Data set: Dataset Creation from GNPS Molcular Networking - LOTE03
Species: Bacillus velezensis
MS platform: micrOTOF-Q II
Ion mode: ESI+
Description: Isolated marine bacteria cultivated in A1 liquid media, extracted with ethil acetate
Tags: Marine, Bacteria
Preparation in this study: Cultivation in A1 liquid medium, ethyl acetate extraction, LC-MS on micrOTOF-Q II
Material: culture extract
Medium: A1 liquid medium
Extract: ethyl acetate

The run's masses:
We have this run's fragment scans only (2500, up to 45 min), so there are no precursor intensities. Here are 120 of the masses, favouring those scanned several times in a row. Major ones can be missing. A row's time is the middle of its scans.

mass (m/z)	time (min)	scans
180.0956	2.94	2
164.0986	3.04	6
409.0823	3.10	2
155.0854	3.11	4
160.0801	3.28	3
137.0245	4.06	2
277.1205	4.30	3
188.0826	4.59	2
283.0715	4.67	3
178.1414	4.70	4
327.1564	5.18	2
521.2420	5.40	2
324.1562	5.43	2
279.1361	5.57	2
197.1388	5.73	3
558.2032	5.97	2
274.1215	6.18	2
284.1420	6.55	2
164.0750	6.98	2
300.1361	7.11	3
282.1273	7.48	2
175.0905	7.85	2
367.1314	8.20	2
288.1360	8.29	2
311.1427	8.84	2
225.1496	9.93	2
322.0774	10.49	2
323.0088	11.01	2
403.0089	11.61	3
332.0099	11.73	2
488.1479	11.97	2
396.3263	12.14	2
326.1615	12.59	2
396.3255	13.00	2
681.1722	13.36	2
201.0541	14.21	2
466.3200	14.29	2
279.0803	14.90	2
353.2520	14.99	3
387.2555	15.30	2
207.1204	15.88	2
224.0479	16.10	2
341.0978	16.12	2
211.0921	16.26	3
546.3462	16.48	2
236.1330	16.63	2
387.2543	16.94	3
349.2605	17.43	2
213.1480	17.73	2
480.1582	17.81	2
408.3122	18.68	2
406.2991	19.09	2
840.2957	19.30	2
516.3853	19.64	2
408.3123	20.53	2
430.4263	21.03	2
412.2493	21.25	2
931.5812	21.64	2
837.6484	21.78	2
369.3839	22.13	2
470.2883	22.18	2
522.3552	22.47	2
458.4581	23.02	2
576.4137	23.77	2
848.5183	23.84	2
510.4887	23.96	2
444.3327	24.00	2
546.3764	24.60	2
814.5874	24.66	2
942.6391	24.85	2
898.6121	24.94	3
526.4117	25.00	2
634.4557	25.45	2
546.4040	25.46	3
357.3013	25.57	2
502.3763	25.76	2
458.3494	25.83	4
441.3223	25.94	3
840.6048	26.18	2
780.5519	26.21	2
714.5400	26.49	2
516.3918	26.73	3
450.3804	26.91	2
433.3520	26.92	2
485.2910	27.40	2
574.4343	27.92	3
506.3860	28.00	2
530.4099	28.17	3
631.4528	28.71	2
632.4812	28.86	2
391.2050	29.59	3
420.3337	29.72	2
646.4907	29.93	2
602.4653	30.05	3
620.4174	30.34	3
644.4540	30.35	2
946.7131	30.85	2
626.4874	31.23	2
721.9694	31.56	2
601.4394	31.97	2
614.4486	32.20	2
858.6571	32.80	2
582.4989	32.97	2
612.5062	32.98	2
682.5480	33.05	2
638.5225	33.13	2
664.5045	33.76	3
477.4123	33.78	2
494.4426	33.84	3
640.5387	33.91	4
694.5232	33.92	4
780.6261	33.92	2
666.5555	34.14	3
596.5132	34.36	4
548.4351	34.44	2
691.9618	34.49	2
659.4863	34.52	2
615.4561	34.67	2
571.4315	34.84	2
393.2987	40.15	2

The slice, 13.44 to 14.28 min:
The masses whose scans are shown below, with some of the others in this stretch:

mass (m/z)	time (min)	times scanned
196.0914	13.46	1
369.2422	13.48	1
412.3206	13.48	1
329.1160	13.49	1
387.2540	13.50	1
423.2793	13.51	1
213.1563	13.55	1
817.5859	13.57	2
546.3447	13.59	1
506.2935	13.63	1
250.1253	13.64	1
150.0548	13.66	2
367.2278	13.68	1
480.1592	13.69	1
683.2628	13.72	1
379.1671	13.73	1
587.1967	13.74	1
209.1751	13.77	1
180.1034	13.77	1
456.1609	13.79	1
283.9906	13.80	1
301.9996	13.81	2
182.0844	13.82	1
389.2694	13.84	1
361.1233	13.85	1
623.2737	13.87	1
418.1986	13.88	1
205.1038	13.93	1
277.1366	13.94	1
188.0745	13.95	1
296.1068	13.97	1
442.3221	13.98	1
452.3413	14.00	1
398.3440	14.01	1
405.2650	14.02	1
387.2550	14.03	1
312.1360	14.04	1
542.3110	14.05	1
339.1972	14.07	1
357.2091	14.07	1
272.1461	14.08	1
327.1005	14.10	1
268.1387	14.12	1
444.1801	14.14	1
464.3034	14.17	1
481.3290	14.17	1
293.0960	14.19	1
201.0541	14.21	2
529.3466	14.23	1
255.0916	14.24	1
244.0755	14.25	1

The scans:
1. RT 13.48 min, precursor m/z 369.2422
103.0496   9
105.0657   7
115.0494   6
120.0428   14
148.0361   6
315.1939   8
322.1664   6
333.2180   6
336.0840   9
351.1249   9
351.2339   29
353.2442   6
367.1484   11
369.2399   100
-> Neutral losses: 2 H2O to 333.2180. Small ions: 115.0494 C4H7N2O2+, 103.0496 C3H7N2O2+. No confident formula. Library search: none.

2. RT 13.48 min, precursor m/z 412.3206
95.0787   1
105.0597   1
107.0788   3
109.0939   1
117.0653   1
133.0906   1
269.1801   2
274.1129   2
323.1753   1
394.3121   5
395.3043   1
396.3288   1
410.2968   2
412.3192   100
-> Small ions: 117.0653 C4H9N2O2+. No confident formula. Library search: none.

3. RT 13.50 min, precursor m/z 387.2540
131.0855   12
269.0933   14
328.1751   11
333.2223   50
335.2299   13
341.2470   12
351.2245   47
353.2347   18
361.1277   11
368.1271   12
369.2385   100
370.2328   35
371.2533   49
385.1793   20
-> Neutral losses: CH2O2 to 341.2470, 3 H2O to 333.2223. Assigned product ions: 341.2470 C23H33O2+, 333.2223 C24H29O+, 131.0855 C10H11+. Tentative composition C24H35O4+.

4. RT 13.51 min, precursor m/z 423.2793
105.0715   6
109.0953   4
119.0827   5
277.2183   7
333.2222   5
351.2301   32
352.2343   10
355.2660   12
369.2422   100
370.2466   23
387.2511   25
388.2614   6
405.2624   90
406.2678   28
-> Assigned product ions: 405.2624 C24H37O5+, 369.2422 C24H33O3+, 351.2301 C24H31O2+. Likely formula C24H38O6 ([M+H]+, ion C24H39O6+). Estimated probability 0.94. Class: Steroids and steroid derivatives.
Structure candidates for C24H38O6 [M+H]+, most likely first:
  CC(CCC(=O)O)C1CCC2C3C(O)CC4CC(O)CCC4(C)C3C(=O)C(O)C12C 20%
  CC(CCC(=O)O)C1CCC2C3C(O)CC4CC(O)CCC4(C)C3(O)CC(=O)C12C 8%
  CC(CCC(=O)O)C1CCC2C3C(=O)C(O)C4CC(O)CCC4(C)C3CC(O)C12C 7%
  none of these 65%

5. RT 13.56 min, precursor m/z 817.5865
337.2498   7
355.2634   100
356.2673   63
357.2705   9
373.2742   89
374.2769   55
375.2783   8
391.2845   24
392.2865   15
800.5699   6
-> Fragment formulas: 391.2845 C24H39O4+, 373.2742 C24H37O3+, 355.2634 C24H35O2+. The ion is C48H81O10+. Estimated probability 1.00. Class: Steroids and steroid derivatives.

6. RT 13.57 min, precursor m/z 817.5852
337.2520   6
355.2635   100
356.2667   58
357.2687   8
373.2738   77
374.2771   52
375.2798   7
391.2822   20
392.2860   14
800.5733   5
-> Fragments: 391.2822 C24H39O4+, 373.2738 C24H37O3+, 355.2635 C24H35O2+, 337.2520 C24H33O+. The ion is C48H81O10+. Estimated probability 1.00. Class: Steroids and steroid derivatives.

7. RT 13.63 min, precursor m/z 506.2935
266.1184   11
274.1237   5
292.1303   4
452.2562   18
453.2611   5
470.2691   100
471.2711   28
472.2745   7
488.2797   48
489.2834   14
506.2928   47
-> Neutral losses: H2O to 488.2797, 2 H2O to 470.2691. No confident formula. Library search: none.

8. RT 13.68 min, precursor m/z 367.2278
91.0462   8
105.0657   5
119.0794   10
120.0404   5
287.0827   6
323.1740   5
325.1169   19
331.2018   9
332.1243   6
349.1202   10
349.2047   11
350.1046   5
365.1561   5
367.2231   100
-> Small ions: 105.0657 C3H9N2O2+. No confident formula. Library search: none.

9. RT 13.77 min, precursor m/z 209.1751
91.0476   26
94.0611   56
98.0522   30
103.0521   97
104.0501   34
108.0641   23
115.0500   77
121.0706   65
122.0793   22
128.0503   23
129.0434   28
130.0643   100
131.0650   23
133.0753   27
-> No confident formula. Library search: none.

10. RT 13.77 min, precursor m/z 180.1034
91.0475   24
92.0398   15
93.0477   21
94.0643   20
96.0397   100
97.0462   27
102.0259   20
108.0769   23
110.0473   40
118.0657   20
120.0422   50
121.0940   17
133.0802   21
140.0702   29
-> Fragments: 140.0702 C7H10NO2+, 118.0657 C8H8N+, 94.0643 C6H8N+. Likely formula C10H13NO2 ([M+H]+, ion C10H14NO2+). Some main peaks are unassigned, so the spectrum may be mixed.

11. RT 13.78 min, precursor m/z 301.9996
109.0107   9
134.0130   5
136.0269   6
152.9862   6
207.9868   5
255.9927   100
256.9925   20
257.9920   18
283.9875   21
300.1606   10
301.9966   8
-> Neutral losses: H2O to 283.9875, CH2O2 to 255.9927. No confident formula. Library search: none.

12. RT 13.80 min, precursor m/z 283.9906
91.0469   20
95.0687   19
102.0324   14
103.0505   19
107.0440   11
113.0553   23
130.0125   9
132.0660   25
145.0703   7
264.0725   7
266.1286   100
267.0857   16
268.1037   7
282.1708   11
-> No confident formula. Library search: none.

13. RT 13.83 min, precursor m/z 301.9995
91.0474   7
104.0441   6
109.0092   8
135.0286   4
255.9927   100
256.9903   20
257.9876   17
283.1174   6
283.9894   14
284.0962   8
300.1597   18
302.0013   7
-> Neutral losses: H2O to 283.9894, CH2O2 to 255.9927. Assigned ions: 283.9894 C12H8Cl2NO3+, 255.9927 C11H8Cl2NO2+. Tentative composition C12H10Cl2NO4+. Estimated probability 0.58.

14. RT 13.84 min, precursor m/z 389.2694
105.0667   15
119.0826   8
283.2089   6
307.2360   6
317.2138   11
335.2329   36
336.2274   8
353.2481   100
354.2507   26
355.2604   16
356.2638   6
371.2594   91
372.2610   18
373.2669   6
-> Neutral losses: H2O to 371.2594, 2 H2O to 353.2481. Fragments: 371.2594 C24H35O3+, 353.2481 C24H33O2+, 317.2138 C20H29O3+. Likely formula C24H36O4 ([M+H]+, ion C24H37O4+). Estimated probability 0.76. Class: Steroids and steroid derivatives.

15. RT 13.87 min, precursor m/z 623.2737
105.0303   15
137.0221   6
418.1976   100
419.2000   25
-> Peaks explained: 418.1976 C21H28N3O6+, 105.0303 C2H5N2O3+. Tentative composition C32H39N4O9+. Estimated probability 0.74.

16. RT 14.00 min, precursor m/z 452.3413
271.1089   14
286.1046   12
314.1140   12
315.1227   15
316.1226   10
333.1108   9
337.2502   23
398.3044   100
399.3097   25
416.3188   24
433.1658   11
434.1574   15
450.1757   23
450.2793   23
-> Neutral losses: 2 H2O to 416.3188. Peaks explained: 416.3188 C26H42NO3+, 398.3044 C26H40NO2+. Tentative composition C26H46NO5+.

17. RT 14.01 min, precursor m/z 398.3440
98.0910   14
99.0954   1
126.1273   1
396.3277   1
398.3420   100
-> The ion is C27H44NO+. A better scan would help confirm this.

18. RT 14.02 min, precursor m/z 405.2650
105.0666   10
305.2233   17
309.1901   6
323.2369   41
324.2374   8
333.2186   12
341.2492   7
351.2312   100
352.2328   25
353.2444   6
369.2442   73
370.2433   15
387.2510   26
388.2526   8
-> Assigned ions: 387.2510 C24H35O4+, 369.2442 C24H33O3+, 351.2312 C24H31O2+, 341.2492 C23H33O2+, 323.2369 C23H31O+. [M+H]+, C24H36O5, CC(CCC(=O)O)C1CCC2C3C(=O)CC4CC(O)CCC4(C)C3CC(=O)C12C, 3a-7,12-diketo-cholanic-acid [level 2]. Class: Steroids and steroid derivatives.

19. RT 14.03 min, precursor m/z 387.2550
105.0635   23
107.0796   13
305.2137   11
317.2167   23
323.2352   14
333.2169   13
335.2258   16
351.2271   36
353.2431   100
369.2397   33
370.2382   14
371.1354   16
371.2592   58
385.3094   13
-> Elutes with scan 18, and together they fit one molecule, C24H36O5, as [M+H]+ there and [M+H-H2O]+ here. That would make the ion C24H35O4+.

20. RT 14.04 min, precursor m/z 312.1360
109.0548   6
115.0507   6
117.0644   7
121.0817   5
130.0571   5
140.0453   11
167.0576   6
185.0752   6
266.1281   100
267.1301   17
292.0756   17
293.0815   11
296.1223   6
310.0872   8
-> Neutral losses: CH2O2 to 266.1281. Formula candidates: C17H18N3O3+ 0.79. The first would be C17H17N3O3 as [M+H]+. Assuming C17H18N3O3+: fragments: 266.1281 C16H16N3O+, 140.0453 C5H6N3O2+, 115.0507 C4H7N2O2+. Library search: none.

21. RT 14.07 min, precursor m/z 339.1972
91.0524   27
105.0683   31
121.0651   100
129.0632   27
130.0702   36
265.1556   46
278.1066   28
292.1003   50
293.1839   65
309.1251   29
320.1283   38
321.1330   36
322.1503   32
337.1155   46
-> No confident formula. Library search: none.

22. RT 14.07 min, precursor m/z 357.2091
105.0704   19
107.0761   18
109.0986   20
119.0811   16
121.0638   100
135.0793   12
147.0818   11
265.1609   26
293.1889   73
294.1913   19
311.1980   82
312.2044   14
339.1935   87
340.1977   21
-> Fragment formulas: 339.1935 C22H27O3+, 293.1889 C21H25O+, 265.1609 C19H21O+, 147.0818 C10H11O+, 121.0638 C8H9O+, 105.0704 C8H9+. Likely formula C22H28O4 ([M+H]+, ion C22H29O4+). Estimated probability 0.90. Class: Steroids and steroid derivatives.
Structure candidates for C22H28O4 [M+H]+, most likely first:
  CC(C(=O)O)C1CCC2C3CCC4=CC(=O)C=CC4(C)C3C(=O)CC12C 8%
  CC1CC2C3CCC4=CC(=O)C=CC4(C)C3CCC2(C)C1C(=O)C(=O)O 5%
  CC(C(=O)O)C1CCC2C3CCC4=CC(=O)C=CC4(C)C3CC(=O)C12C (in silico) 5%
  CC1CC2C3CCC4=CC(=O)C=CC4(C)C34OC4CC2(C)C1C(=O)CO 4%
  none of these 78%

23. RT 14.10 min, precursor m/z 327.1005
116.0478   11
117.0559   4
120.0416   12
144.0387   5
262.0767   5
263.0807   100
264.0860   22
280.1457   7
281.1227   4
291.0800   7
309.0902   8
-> Formula candidates: C12H20N2NaO5S+ 0.13. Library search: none.

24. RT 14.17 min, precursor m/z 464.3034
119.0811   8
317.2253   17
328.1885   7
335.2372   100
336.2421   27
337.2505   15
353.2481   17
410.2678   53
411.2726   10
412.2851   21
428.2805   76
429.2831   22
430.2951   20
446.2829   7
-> Peaks explained: 428.2805 C26H38NO4+, 335.2372 C24H31O+. Likely formula C26H41NO6 ([M+H]+, ion C26H42NO6+). Estimated probability 0.91. Class: Steroids and steroid derivatives.
Structure candidates for C26H41NO6 [M+H]+, most likely first:
  7-oxo-glycodeoxycholate, CC(CCC(=O)NCC(=O)O)C1CCC2C3C(=O)CC4CC(O)CCC4(C)C3CC(O)C12C 13%
  none of these 87%

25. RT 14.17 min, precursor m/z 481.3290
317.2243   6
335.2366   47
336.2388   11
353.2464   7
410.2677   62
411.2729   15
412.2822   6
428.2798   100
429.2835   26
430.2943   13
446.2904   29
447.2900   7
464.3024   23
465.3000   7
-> Comes out with scan 24, and together they fit one molecule, C26H41NO6, as [M+H]+ there and [M+NH4]+ here. That would make the ion C26H45N2O6+.
Structure candidates for C26H41NO6 [M+NH4]+, most likely first:
  7-oxo-glycodeoxycholate, CC(CCC(=O)NCC(=O)O)C1CCC2C3C(=O)CC4CC(O)CCC4(C)C3CC(O)C12C 13%
  none of these 87%

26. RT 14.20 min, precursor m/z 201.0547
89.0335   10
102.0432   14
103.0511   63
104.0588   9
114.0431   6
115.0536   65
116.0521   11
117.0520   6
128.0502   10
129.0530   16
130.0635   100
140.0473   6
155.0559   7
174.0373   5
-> Neutral losses: C3H2O3 to 115.0536. Small ions: 128.0502 C9H6N+. No confident formula. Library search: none.

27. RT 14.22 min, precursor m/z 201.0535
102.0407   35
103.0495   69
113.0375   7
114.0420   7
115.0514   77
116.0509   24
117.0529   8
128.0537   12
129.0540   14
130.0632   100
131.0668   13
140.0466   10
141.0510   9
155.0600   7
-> Neutral losses: C3H2O3 to 115.0514. No confident formula. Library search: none.

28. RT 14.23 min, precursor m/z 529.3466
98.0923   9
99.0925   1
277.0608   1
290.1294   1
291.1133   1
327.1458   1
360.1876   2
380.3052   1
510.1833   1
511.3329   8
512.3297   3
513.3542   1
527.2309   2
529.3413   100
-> Neutral losses: H2O to 511.3329. Small ions: 99.0925 C5H11N2+. No confident formula. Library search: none.

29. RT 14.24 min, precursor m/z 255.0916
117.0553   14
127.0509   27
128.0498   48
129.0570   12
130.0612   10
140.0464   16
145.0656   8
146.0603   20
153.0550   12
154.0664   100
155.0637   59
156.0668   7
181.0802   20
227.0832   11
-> Likely calcium adduct ion: CaC9H17N3O3+. Estimated probability 0.50.

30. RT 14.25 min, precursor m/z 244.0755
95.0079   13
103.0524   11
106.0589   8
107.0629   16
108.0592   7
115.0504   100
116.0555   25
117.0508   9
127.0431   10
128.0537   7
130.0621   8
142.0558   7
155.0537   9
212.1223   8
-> Formula candidates: C9H14N3O3S+ 0.10. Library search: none.

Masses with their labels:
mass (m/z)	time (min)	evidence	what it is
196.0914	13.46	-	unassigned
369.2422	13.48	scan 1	unassigned
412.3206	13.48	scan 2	unassigned
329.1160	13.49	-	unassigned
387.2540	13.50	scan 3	tentatively C24H35O4+
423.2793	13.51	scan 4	probably C24H38O6 [M+H]+
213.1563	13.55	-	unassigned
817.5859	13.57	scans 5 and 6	C48H81O10+
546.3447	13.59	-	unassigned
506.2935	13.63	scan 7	unassigned
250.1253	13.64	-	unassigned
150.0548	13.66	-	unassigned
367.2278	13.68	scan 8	unassigned
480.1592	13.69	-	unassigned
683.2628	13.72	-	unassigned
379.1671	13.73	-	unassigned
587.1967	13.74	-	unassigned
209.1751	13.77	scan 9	unassigned
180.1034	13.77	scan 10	probably C10H13NO2 [M+H]+ (the spectrum may be mixed)
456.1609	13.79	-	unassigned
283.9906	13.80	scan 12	unassigned
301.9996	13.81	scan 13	tentatively C12H10Cl2NO4+
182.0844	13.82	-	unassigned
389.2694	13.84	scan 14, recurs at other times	probably C24H36O4 [M+H]+ (perhaps background, or a peak's tail)
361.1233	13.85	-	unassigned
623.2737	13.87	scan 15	tentatively C32H39N4O9+
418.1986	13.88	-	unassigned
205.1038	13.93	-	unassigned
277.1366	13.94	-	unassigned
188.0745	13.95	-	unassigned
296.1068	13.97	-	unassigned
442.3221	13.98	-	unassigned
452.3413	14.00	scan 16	tentatively C26H46NO5+
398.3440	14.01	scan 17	probably C27H44NO+
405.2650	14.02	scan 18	putatively 3a-7,12-diketo-cholanic-acid, C24H36O5 [M+H]+
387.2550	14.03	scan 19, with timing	probably [M+H-H2O]+ of the molecule that gives 405.2650 (putatively 3a-7,12-diketo-cholanic-acid)
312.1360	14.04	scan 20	unassigned
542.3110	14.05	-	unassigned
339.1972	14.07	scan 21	unassigned
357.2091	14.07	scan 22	probably C22H28O4 [M+H]+
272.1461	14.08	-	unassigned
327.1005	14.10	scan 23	unassigned
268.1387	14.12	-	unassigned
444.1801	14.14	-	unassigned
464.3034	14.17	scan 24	probably C26H41NO6 [M+H]+
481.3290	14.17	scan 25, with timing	probably [M+NH4]+ of the molecule that gives 464.3034 (C26H41NO6)
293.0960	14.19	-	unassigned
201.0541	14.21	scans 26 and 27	unassigned
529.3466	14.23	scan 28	unassigned
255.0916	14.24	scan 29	probably a calcium adduct ion
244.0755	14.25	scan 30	unassigned

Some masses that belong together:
- At 14.02 min, 2 masses probably come from one molecule, putatively 3a-7,12-diketo-cholanic-acid (C24H36O5): 405.2650 [M+H]+ and 387.2550 [M+H-H2O]+.
- At 14.17 min, 2 masses probably come from one molecule, C26H41NO6: 464.3034 [M+H]+ and 481.3290 [M+NH4]+.